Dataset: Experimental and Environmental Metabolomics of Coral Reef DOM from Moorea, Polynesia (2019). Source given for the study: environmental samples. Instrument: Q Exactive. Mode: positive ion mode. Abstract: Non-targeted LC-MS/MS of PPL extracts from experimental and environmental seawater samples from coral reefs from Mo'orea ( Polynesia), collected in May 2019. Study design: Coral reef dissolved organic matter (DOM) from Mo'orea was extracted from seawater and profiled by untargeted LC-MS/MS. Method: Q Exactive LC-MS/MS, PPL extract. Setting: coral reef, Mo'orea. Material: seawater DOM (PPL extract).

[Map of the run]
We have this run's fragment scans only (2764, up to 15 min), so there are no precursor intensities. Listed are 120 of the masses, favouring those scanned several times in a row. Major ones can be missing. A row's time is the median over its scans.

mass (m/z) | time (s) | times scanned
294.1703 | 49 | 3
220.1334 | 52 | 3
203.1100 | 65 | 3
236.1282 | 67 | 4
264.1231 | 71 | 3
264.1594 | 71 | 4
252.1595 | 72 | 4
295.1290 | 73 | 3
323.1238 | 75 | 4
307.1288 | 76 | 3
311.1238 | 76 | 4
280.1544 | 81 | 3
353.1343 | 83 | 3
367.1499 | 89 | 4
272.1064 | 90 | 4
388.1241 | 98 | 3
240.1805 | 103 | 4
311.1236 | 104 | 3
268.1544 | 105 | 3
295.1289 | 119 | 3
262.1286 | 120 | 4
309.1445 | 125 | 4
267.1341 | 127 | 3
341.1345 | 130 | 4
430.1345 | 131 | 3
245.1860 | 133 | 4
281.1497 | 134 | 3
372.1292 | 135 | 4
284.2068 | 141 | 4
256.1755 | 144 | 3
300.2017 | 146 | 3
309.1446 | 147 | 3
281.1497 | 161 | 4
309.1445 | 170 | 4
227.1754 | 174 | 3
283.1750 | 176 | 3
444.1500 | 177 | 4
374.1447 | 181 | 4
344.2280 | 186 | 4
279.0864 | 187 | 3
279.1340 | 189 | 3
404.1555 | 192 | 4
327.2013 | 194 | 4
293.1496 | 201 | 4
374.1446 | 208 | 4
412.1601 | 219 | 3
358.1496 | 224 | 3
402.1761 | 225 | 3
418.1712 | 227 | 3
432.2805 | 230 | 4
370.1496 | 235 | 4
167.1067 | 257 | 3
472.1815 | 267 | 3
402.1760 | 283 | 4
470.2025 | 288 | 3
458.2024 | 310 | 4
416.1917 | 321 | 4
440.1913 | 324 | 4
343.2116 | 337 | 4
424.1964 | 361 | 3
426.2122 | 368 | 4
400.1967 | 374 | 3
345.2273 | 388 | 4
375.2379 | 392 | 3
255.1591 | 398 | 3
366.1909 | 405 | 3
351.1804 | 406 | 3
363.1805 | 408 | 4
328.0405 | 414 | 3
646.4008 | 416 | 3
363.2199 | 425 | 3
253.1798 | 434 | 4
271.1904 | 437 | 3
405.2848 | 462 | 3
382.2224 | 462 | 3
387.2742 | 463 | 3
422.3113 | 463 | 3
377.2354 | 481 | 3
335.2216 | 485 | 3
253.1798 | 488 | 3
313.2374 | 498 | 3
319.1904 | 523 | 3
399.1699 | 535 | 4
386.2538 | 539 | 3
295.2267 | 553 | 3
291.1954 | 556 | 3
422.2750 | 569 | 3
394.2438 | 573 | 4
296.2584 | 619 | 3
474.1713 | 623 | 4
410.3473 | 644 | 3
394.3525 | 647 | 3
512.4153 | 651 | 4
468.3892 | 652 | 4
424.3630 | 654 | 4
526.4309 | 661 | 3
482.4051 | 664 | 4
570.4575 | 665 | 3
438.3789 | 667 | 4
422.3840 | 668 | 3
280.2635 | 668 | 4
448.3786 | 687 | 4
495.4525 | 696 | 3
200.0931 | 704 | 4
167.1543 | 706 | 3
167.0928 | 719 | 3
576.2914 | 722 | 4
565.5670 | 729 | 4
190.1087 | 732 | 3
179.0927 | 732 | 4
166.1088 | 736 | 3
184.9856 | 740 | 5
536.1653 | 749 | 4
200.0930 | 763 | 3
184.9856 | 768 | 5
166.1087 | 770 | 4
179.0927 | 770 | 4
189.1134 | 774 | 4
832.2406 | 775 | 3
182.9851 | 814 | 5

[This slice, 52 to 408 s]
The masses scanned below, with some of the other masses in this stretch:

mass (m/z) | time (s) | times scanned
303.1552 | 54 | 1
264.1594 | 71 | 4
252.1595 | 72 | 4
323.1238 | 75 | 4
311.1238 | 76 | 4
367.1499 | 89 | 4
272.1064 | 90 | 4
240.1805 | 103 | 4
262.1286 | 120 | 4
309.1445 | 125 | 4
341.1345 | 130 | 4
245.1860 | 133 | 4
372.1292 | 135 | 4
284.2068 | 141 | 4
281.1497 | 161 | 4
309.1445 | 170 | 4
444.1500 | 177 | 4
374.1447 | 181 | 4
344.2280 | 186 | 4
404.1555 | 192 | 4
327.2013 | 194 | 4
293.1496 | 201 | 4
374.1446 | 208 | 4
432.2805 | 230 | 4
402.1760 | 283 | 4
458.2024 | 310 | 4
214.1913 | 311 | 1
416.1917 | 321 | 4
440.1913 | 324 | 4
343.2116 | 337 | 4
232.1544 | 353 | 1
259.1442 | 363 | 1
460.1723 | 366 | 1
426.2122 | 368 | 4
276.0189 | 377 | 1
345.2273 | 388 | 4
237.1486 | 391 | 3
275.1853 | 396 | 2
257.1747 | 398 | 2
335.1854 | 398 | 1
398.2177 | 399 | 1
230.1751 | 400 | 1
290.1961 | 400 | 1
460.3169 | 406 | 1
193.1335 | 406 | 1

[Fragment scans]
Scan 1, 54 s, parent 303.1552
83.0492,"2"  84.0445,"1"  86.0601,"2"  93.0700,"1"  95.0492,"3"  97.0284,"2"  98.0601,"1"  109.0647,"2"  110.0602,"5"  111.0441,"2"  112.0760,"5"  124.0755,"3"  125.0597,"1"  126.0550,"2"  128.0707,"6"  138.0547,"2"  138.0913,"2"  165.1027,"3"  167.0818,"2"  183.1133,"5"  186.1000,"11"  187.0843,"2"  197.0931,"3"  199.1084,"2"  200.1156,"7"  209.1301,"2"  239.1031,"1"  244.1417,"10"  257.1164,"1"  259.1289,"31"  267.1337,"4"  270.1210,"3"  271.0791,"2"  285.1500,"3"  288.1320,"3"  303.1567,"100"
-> [M+H]+ of C13H22N2O6; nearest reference CN=C1CC(O)(CO)CC(NC(C(=O)O)C(C)O)=C1OC, or a close isomer.
Fragment ions:
  303.1567 precursor
  259.1289 C11H19N2O5+ (C2H4O lost)
  239.1031 C11H15N2O4+
  199.1084 C9H15N2O3+ (C4H8O3 lost)
  197.0931 C9H13N2O3+ (C4H10O3 lost)
  183.1133 C9H15N2O2+ (C4H8O4 lost)
  165.1027 C9H13N2O+ (C4H10O5 lost)
  124.0755 C7H10NO+ (C6H13NO5 lost)

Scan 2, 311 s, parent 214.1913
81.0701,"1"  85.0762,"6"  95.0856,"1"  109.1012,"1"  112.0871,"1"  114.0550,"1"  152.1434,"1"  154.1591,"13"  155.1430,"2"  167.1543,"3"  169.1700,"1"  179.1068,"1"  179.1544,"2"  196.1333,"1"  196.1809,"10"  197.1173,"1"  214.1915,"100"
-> Likely formula C11H23N3O ([M+H]+, ion C11H24N3O+).
Fragment ions:
  214.1915 precursor
  196.1809 C11H22N3+ (H2O lost)
  179.1544 C11H19N2+ (H2O + NH3 lost)
  169.1700 C10H21N2+ (CH3NO lost)
  167.1543 C10H19N2+ (CH5NO lost)
  155.1430 C10H19O+ (CH5N3 lost)
  154.1591 C10H20N+ (CH4N2O lost)
  152.1434 C10H18N+ (CH6N2O lost)
  112.0871 C5H10N3+ (C6H14O lost)
  109.1012 C8H13+ (C3H11N3O lost)
  95.0856 C7H11+ (C4H13N3O lost)
  85.0762 C4H9N2+ (C7H15NO lost)
  81.0701 C6H9+ (C5H15N3O lost)

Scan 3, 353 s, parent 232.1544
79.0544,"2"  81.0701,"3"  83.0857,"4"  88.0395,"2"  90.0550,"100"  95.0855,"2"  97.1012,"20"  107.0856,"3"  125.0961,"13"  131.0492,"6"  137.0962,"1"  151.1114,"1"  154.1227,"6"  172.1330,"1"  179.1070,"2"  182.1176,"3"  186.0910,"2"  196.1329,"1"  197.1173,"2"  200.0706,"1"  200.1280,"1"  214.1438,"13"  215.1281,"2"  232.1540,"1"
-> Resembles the [M+H]+ spectrum of 3-hydroxy-C8-homoserine lactone (CCCCCC(O)CC(=O)NC1CCOC1=O, m/z 244.1543); the precursor differs by -C. Ion C11H22NO4+, neutral C11H21NO4. The formula is firmer than the structure.
Fragment ions:
  232.1540 precursor
  214.1438 C11H20NO3+ (H2O lost)
  196.1329 C11H18NO2+ (2 H2O lost)
  125.0961 C8H13O+ (C3H9NO3 lost)
  107.0856 C8H11+
  97.1012 C7H13+ (C4H9NO4 lost)
  95.0855 C7H11+ (C4H11NO4 lost)
  90.0550 C3H8NO2+ (C8H14O2 lost)
  83.0857 C6H11+ (C5H11NO4 lost)
  81.0701 C6H9+ (C5H13NO4 lost)
  79.0544 C6H7+

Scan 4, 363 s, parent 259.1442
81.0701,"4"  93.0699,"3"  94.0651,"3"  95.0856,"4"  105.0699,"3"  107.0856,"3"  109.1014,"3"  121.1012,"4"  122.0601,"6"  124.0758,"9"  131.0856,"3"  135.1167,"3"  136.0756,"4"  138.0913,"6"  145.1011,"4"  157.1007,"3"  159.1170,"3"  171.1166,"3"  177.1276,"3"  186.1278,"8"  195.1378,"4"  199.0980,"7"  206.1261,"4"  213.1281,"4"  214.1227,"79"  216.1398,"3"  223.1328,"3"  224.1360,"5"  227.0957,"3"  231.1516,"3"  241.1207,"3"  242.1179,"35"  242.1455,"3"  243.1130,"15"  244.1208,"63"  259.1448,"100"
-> Likely formula C15H18N2O2 ([M+H]+, ion C15H19N2O2+).
Fragment ions:
  259.1448 precursor
  244.1208 C14H16N2O2+•
  243.1130 C14H15N2O2+ (CH4 lost)
  242.1179 C15H16NO2+ (NH3 lost)
  214.1227 C14H16NO+ (CH3NO lost)
  186.1278 C13H16N+ (C2H3NO2 lost)
  171.1166 C13H15+ (C2H4N2O2 lost)
  145.1011 C11H13+ (C4H6N2O2 lost)
  138.0913 C8H12NO+ (C7H7NO lost)
  136.0756 C8H10NO+ (C7H9NO lost)
  124.0758 C7H10NO+ (C8H9NO lost)
  122.0601 C7H8NO+ (C8H11NO lost)
  121.1012 C9H13+ (C6H6N2O2 lost)
  95.0856 C7H11+ (C8H8N2O2 lost)
  93.0699 C7H9+ (C8H10N2O2 lost)
  81.0701 C6H9+ (C9H10N2O2 lost)

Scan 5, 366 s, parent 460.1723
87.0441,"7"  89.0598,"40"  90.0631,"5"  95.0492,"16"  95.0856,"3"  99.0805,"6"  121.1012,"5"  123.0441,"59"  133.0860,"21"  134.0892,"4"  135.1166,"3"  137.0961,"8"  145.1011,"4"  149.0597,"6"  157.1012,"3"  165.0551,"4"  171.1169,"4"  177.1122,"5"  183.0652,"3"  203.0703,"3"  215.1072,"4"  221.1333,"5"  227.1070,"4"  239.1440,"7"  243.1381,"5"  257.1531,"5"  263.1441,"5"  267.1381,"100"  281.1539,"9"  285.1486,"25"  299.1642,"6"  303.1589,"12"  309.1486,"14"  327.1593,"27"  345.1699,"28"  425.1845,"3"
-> Low-mass fragments fit 137.0961 C9H13O+, 133.0860 C6H13O3+, 123.0441 C7H7O2+, 121.1012 C9H13+, 99.0805 C6H11O+, 95.0492 C6H7O+, 89.0598 C4H9O2+, 87.0441 C4H7O2+. Possible markers: 133.0860 (polyethylene glycol unit), 89.0598 (polyethylene glycol unit).

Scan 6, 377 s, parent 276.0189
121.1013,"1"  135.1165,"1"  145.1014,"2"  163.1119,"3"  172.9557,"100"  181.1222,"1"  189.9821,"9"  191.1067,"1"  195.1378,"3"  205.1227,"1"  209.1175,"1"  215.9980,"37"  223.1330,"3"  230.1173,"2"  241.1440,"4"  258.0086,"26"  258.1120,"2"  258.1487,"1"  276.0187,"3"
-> Likely formula C11H11Cl2NO3 ([M+H]+, ion C11H12Cl2NO3+). Class: Benzene and substituted derivatives.
Fragment ions:
  276.0187 precursor
  258.0086 C11H10Cl2NO2+ (H2O lost)
  215.9980 C9H8Cl2NO+ (C2H4O2 lost)
  189.9821 C7H6Cl2NO+ (C4H6O2 lost)
  172.9557 C7H3Cl2O+ (C4H9NO2 lost)
Structure candidates for C11H11Cl2NO3 [M+H]+, most likely first:
  3-[(2,4-dichlorobenzoyl)amino]butanoic acid, CC(CC(=O)O)NC(=O)c1ccc(Cl)cc1Cl: 0.06
  3-[(2,6-dichlorobenzoyl)amino]butanoic acid, CC(CC(=O)O)NC(=O)c1c(Cl)cccc1Cl: 0.04
  not listed: 0.90

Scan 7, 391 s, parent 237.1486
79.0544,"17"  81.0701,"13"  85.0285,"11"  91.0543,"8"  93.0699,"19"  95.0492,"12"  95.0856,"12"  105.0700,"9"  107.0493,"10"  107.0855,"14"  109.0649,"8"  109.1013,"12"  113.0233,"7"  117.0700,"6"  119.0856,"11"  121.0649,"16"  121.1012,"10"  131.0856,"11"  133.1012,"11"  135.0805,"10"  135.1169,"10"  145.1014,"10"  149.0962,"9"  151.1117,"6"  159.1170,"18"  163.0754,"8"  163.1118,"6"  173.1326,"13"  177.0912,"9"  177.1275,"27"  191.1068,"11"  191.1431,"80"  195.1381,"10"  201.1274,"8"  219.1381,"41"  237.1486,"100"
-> Level 3: related to the [M+H]+ ion of 3a-hydroxy-3,5a,9-trimethyl-2H,3H,3aH,4H,5H,5aH,6H,7H,8H,9bH-naphtho[1,2-b]furan-2-one, CC1=C2C3OC(=O)C(C)C3(O)CCC2(C)CCC1, with -CH2 (-14.0157 Da). Likely C14H20O3, observed as [M+H]+. The link is tentative.
Fragment ions:
  237.1486 precursor
  219.1381 C14H19O2+ (H2O lost)
  201.1274 C14H17O+ (2 H2O lost)
  191.1431 C13H19O+ (CH2O2 lost)
  177.1275 C12H17O+ (C2H4O2 lost)
  173.1326 C13H17+ (CH2O2 + H2O lost)
  163.1118 C11H15O+ (C3H6O2 lost)
  159.1170 C12H15+ (C2H6O3 lost)
  149.0962 C10H13O+ (C4H8O2 lost)
  145.1014 C11H13+ (C3H8O3 lost)
  135.1169 C10H15+ (C4H6O3 lost)
  135.0805 C9H11O+ (C5H10O2 lost)
  133.1012 C10H13+ (C4H8O3 lost)
  131.0856 C10H11+ (C4H10O3 lost)
  121.1012 C9H13+ (C5H8O3 lost)
  121.0649 C8H9O+ (C6H12O2 lost)
  119.0856 C9H11+ (C5H10O3 lost)
  117.0700 C9H9+ (C5H12O3 lost)
  109.1013 C8H13+ (C6H8O3 lost)
  109.0649 C7H9O+ (C7H12O2 lost)
  107.0855 C8H11+ (C6H10O3 lost)
  107.0493 C7H7O+ (C7H14O2 lost)
  105.0700 C8H9+ (C6H12O3 lost)
  95.0856 C7H11+ (C7H10O3 lost)
  95.0492 C6H7O+ (C8H14O2 lost)
  93.0699 C7H9+ (C7H12O3 lost)
  91.0543 C7H7+ (C7H14O3 lost)
  81.0701 C6H9+ (C8H12O3 lost)
  79.0544 C6H7+ (C8H14O3 lost)

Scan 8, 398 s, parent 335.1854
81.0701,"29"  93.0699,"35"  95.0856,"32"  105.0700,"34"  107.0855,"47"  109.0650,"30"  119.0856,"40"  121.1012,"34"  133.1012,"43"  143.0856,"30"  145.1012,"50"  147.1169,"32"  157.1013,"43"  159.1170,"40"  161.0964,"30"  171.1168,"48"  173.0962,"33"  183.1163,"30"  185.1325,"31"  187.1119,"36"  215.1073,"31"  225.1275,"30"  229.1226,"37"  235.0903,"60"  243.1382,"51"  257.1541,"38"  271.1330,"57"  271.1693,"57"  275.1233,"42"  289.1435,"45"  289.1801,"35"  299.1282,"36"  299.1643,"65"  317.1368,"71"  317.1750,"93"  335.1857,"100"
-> The ion is C19H27O5+.
Fragment ions:
  335.1857 precursor
  317.1750 C19H25O4+ (H2O lost)
  299.1643 C19H23O3+ (2 H2O lost)
  289.1801 C18H25O3+ (CH2O2 lost)
  289.1435 C17H21O4+ (C2H6O lost)
  271.1693 C18H23O2+ (CH2O2 + H2O lost)
  271.1330 C17H19O3+
  257.1541 C17H21O2+ (C2H6O3 lost)
  243.1382 C16H19O2+ (C3H8O3 lost)
  229.1226 C15H17O2+ (C4H10O3 lost)
  225.1275 C16H17O+
  215.1073 C14H15O2+ (C5H12O3 lost)
  187.1119 C13H15O+ (C6H12O4 lost)
  185.1325 C14H17+ (C5H10O5 lost)
  183.1163 C14H15+ (C5H12O5 lost)
  173.0962 C12H13O+ (C7H14O4 lost)
  171.1168 C13H15+ (C6H12O5 lost)
  161.0964 C11H13O+ (C8H14O4 lost)
  159.1170 C12H15+ (C7H12O5 lost)
  157.1013 C12H13+ (C7H14O5 lost)
  147.1169 C11H15+ (C8H12O5 lost)
  145.1012 C11H13+ (C8H14O5 lost)
  143.0856 C11H11+ (C8H16O5 lost)
  133.1012 C10H13+
  121.1012 C9H13+
  119.0856 C9H11+
  109.0650 C7H9O+
  107.0855 C8H11+
  105.0700 C8H9+
  95.0856 C7H11+
  93.0699 C7H9+
  81.0701 C6H9+

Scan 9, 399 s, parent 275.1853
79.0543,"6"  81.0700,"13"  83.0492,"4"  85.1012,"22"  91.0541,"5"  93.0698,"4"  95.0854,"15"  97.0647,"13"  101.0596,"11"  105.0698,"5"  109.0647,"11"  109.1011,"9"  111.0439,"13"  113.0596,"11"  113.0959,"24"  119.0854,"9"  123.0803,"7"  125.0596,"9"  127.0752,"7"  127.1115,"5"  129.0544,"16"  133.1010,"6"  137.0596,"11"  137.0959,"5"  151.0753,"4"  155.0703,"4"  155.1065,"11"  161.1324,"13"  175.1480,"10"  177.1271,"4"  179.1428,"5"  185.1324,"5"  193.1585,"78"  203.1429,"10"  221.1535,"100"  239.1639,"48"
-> Likely formula C14H26O5 ([M+H]+, ion C14H27O5+).
Fragment ions:
  239.1639 C14H23O3+ (2 H2O lost)
  221.1535 C14H21O2+ (3 H2O lost)
  203.1429 C14H19O+
  193.1585 C13H21O+
  185.1324 C14H17+
  179.1428 C12H19O+
  177.1271 C12H17O+
  175.1480 C13H19+
  161.1324 C12H17+
  155.1065 C9H15O2+ (C5H12O3 lost)
  137.0959 C9H13O+
  137.0596 C8H9O2+
  133.1010 C10H13+
  129.0544 C6H9O3+ (C8H18O2 lost)
  127.1115 C8H15O+ (C6H12O4 lost)
  127.0752 C7H11O2+ (C7H16O3 lost)
  125.0596 C7H9O2+
  123.0803 C8H11O+
  119.0854 C9H11+
  113.0959 C7H13O+ (C7H14O4 lost)
  113.0596 C6H9O2+ (C8H18O3 lost)
  111.0439 C6H7O2+
  109.1011 C8H13+ (C6H14O5 lost)
  109.0647 C7H9O+
  105.0698 C8H9+
  101.0596 C5H9O2+ (C9H18O3 lost)
  97.0647 C6H9O+ (C8H18O4 lost)
  95.0854 C7H11+ (C7H16O5 lost)
  93.0698 C7H9+
  91.0541 C7H7+
  85.1012 C6H13+ (C8H14O5 lost)
  81.0700 C6H9+ (C8H18O5 lost)
  79.0543 C6H7+

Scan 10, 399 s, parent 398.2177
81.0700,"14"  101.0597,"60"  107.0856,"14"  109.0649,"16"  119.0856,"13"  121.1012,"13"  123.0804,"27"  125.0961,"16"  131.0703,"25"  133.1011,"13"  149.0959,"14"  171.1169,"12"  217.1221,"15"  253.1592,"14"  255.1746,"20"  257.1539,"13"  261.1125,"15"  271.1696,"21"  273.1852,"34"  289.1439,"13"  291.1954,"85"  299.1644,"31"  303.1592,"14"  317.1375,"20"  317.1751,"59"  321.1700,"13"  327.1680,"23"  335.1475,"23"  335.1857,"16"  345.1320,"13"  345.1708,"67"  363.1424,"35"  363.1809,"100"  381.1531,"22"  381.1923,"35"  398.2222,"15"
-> The ion is C20H32NO7+.
Fragment ions:
  398.2222 precursor
  363.1809 C20H27O6+ (H2O + NH3 lost)
  345.1708 C20H25O5+ (2 H2O + NH3 lost)
  335.1857 C19H27O5+ (CH5NO2 lost)
  327.1680 C16H25NO6+•
  321.1700 C18H25O5+ (C2H7NO2 lost)
  317.1751 C19H25O4+
  317.1375 C18H21O5+
  303.1592 C18H23O4+
  299.1644 C19H23O3+
  291.1954 C18H27O3+ (C2H5NO4 lost)
  289.1439 C17H21O4+
  273.1852 C18H25O2+ (C2H7NO5 lost)
  271.1696 C18H23O2+
  257.1539 C17H21O2+
  255.1746 C18H23O+
  253.1592 C18H21O+
  217.1221 C14H17O2+ (C6H15NO5 lost)
  171.1169 C13H15+
  149.0959 C10H13O+
  133.1011 C10H13+
  131.0703 C6H11O3+
  125.0961 C8H13O+
  123.0804 C8H11O+
  121.1012 C9H13+
  119.0856 C9H11+
  109.0649 C7H9O+
  107.0856 C8H11+
  101.0597 C5H9O2+
  81.0700 C6H9+

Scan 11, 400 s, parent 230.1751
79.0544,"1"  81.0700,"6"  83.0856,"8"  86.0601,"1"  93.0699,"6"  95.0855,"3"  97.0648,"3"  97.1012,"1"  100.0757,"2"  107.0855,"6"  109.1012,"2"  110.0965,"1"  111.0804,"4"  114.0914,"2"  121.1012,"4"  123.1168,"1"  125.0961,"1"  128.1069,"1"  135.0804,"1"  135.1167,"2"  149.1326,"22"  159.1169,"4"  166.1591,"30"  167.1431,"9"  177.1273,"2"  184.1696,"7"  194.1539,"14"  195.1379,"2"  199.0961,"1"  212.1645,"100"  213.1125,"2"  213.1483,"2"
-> Likely formula C12H23NO3 ([M+H]+, ion C12H24NO3+). Class: Fatty Acyls.
Fragment ions:
  212.1645 C12H22NO2+ (H2O lost)
  194.1539 C12H20NO+ (2 H2O lost)
  184.1696 C11H22NO+ (CH2O2 lost)
  167.1431 C11H19O+ (CH5NO2 lost)
  166.1591 C11H20N+ (CH2O2 + H2O lost)
  159.1169 C12H15+
  149.1326 C11H17+
  121.1012 C9H13+
  107.0855 C8H11+
  93.0699 C7H9+
  83.0856 C6H11+ (C6H13NO3 lost)
  81.0700 C6H9+ (C6H15NO3 lost)
Structure candidates for C12H23NO3 [M+H]+, most likely first:
  12-amino-12-oxododecanoic acid, NC(=O)CCCCCCCCCCC(=O)O (in silico): 0.21
  not listed: 0.79

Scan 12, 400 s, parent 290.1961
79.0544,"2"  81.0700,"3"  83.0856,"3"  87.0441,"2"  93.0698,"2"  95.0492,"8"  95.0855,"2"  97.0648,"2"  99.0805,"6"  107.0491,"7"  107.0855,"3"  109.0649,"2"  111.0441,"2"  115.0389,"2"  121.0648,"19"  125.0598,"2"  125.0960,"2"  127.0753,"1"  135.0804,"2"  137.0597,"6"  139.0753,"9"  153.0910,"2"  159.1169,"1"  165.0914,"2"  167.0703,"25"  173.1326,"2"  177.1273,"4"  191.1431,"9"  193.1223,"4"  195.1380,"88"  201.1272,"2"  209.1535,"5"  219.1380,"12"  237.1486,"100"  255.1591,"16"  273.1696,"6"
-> The ion is C14H28NO5+.
Fragment ions:
  273.1696 C14H25O5+ (NH3 lost)
  255.1591 C14H23O4+ (H2O + NH3 lost)
  237.1486 C14H21O3+ (2 H2O + NH3 lost)
  219.1380 C14H19O2+
  209.1535 C13H21O2+
  195.1380 C12H19O2+
  191.1431 C13H19O+
  139.0753 C8H11O2+
  137.0597 C8H9O2+
  121.0648 C8H9O+
  107.0491 C7H7O+
  99.0805 C6H11O+ (C8H17NO4 lost)
  95.0492 C6H7O+

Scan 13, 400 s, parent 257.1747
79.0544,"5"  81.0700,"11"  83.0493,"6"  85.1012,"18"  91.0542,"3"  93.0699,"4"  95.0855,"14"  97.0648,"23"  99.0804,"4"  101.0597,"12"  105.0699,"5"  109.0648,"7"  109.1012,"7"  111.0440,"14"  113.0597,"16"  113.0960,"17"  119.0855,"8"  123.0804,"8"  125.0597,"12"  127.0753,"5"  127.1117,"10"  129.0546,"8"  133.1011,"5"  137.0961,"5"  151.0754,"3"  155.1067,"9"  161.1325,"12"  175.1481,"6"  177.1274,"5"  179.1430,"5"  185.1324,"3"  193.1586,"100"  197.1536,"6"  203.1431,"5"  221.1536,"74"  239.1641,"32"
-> Elutes with scan 9, and together they fit one molecule, C14H26O5, as [M+H]+ there and [M+H-H2O]+ here. The ion is then C14H25O4+.
Fragment ions:
  239.1641 C14H23O3+ (H2O lost)
  221.1536 C14H21O2+ (2 H2O lost)
  203.1431 C14H19O+ (3 H2O lost)
  197.1536 C12H21O2+ (C2H4O2 lost)
  193.1586 C13H21O+ (CH2O2 + H2O lost)
  179.1430 C12H19O+ (C2H6O3 lost)
  177.1274 C12H17O+
  175.1481 C13H19+
  161.1325 C12H17+
  155.1067 C9H15O2+ (C5H10O2 lost)
  137.0961 C9H13O+ (C5H12O3 lost)
  133.1011 C10H13+
  129.0546 C6H9O3+ (C8H16O lost)
  127.1117 C8H15O+ (C6H10O3 lost)
  127.0753 C7H11O2+ (C7H14O2 lost)
  125.0597 C7H9O2+ (C7H16O2 lost)
  123.0804 C8H11O+ (C6H14O3 lost)
  119.0855 C9H11+
  113.0960 C7H13O+ (C7H12O3 lost)
  113.0597 C6H9O2+ (C8H16O2 lost)
  111.0440 C6H7O2+ (C8H18O2 lost)
  109.1012 C8H13+ (C6H12O4 lost)
  109.0648 C7H9O+ (C7H16O3 lost)
  105.0699 C8H9+
  101.0597 C5H9O2+ (C9H16O2 lost)
  97.0648 C6H9O+ (C8H16O3 lost)
  95.0855 C7H11+ (C7H14O4 lost)
  85.1012 C6H13+ (C8H12O4 lost)
  83.0493 C5H7O+ (C9H18O3 lost)
  81.0700 C6H9+ (C8H16O4 lost)
  79.0544 C6H7+ (C8H18O4 lost)

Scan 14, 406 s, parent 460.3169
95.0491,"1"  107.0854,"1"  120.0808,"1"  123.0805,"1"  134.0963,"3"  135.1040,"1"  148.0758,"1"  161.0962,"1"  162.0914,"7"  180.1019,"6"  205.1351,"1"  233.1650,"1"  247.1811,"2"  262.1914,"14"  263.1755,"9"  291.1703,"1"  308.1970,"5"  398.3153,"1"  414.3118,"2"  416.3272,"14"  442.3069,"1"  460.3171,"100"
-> The ion is C26H42N3O4+.
Fragment ions:
  460.3171 precursor
  442.3069 C26H40N3O3+ (H2O lost)
  416.3272 C25H42N3O2+ (CO2 lost)
  414.3118 C25H40N3O2+ (CH2O2 lost)
  308.1970 C16H26N3O3+ (C10H16O lost)
  291.1703 C16H23N2O3+ (C10H19NO lost)
  263.1755 C15H23N2O2+ (C11H19NO2 lost)
  262.1914 C15H24N3O+ (C11H18O3 lost)
  247.1811 C15H23N2O+
  233.1650 C14H21N2O+
  180.1019 C10H14NO2+
  162.0914 C10H12NO+
  148.0758 C9H10NO+
  134.0963 C9H12N+
  120.0808 C8H10N+

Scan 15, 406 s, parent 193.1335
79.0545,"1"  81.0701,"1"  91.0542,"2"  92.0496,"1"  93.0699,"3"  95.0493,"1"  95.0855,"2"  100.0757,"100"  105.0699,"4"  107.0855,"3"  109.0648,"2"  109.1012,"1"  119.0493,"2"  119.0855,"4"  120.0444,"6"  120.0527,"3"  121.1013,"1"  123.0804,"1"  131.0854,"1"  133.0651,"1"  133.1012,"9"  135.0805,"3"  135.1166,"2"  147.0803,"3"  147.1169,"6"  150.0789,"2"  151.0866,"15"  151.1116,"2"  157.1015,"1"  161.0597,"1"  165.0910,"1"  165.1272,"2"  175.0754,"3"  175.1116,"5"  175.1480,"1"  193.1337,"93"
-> Likely formula C11H16N2O ([M+H]+, ion C11H17N2O+).
Fragment ions:
  193.1337 precursor
  151.0866 C8H11N2O+ (C3H6 lost)
  133.1012 C10H13+ (CH4N2O lost)
  120.0444 C7H6NO+ (C4H11N lost)
  119.0855 C9H11+ (C2H6N2O lost)
  100.0757 C5H10NO+ (C6H7N lost)

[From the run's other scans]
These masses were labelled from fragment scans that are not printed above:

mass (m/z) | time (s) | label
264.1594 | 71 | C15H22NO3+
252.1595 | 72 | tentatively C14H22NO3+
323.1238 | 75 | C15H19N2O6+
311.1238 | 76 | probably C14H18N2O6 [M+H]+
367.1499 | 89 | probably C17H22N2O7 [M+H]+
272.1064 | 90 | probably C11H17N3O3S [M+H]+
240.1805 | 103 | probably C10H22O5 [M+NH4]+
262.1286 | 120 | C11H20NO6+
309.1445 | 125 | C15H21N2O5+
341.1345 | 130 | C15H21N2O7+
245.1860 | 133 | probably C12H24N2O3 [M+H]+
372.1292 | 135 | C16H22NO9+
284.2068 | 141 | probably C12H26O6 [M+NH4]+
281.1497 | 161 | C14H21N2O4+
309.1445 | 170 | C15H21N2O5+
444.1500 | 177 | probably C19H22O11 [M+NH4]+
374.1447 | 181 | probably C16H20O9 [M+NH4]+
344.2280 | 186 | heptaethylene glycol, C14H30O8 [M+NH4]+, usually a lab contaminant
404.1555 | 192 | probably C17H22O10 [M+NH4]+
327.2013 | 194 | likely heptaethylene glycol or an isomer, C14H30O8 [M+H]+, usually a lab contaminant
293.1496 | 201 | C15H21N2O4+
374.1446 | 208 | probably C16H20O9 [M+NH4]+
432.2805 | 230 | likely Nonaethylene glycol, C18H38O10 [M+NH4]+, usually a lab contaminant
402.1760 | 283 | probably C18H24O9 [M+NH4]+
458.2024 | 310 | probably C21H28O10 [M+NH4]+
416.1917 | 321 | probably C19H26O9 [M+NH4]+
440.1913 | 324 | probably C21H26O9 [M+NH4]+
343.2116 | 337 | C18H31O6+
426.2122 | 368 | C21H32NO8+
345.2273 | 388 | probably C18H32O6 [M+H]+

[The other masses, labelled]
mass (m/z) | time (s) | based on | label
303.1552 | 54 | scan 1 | tentatively CN=C1CC(O)(CO)CC(NC(C(=O)O)C(C)O)=C1OC or an isomer, C13H22N2O6 [M+H]+
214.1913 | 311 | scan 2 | probably C11H23N3O [M+H]+
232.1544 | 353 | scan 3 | probably C11H21NO4 [M+H]+
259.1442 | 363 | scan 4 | probably C15H18N2O2 [M+H]+
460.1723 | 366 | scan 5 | unlabelled
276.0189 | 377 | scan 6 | probably C11H11Cl2NO3 [M+H]+
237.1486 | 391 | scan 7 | probably C14H20O3 [M+H]+
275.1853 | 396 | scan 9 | probably C14H26O5 [M+H]+
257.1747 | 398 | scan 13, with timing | probably [M+H-H2O]+ of the molecule that gives 275.1853 (C14H26O5)
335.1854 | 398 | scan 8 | C19H27O5+
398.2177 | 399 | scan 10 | C20H32NO7+
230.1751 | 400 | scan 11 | probably C12H23NO3 [M+H]+
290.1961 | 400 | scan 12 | C14H28NO5+
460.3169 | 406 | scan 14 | C26H42N3O4+
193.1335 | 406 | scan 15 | probably C11H16N2O [M+H]+

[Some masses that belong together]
- At 396 s, 2 masses probably come from one molecule, C14H26O5: 275.1853 [M+H]+ and 257.1747 [M+H-H2O]+.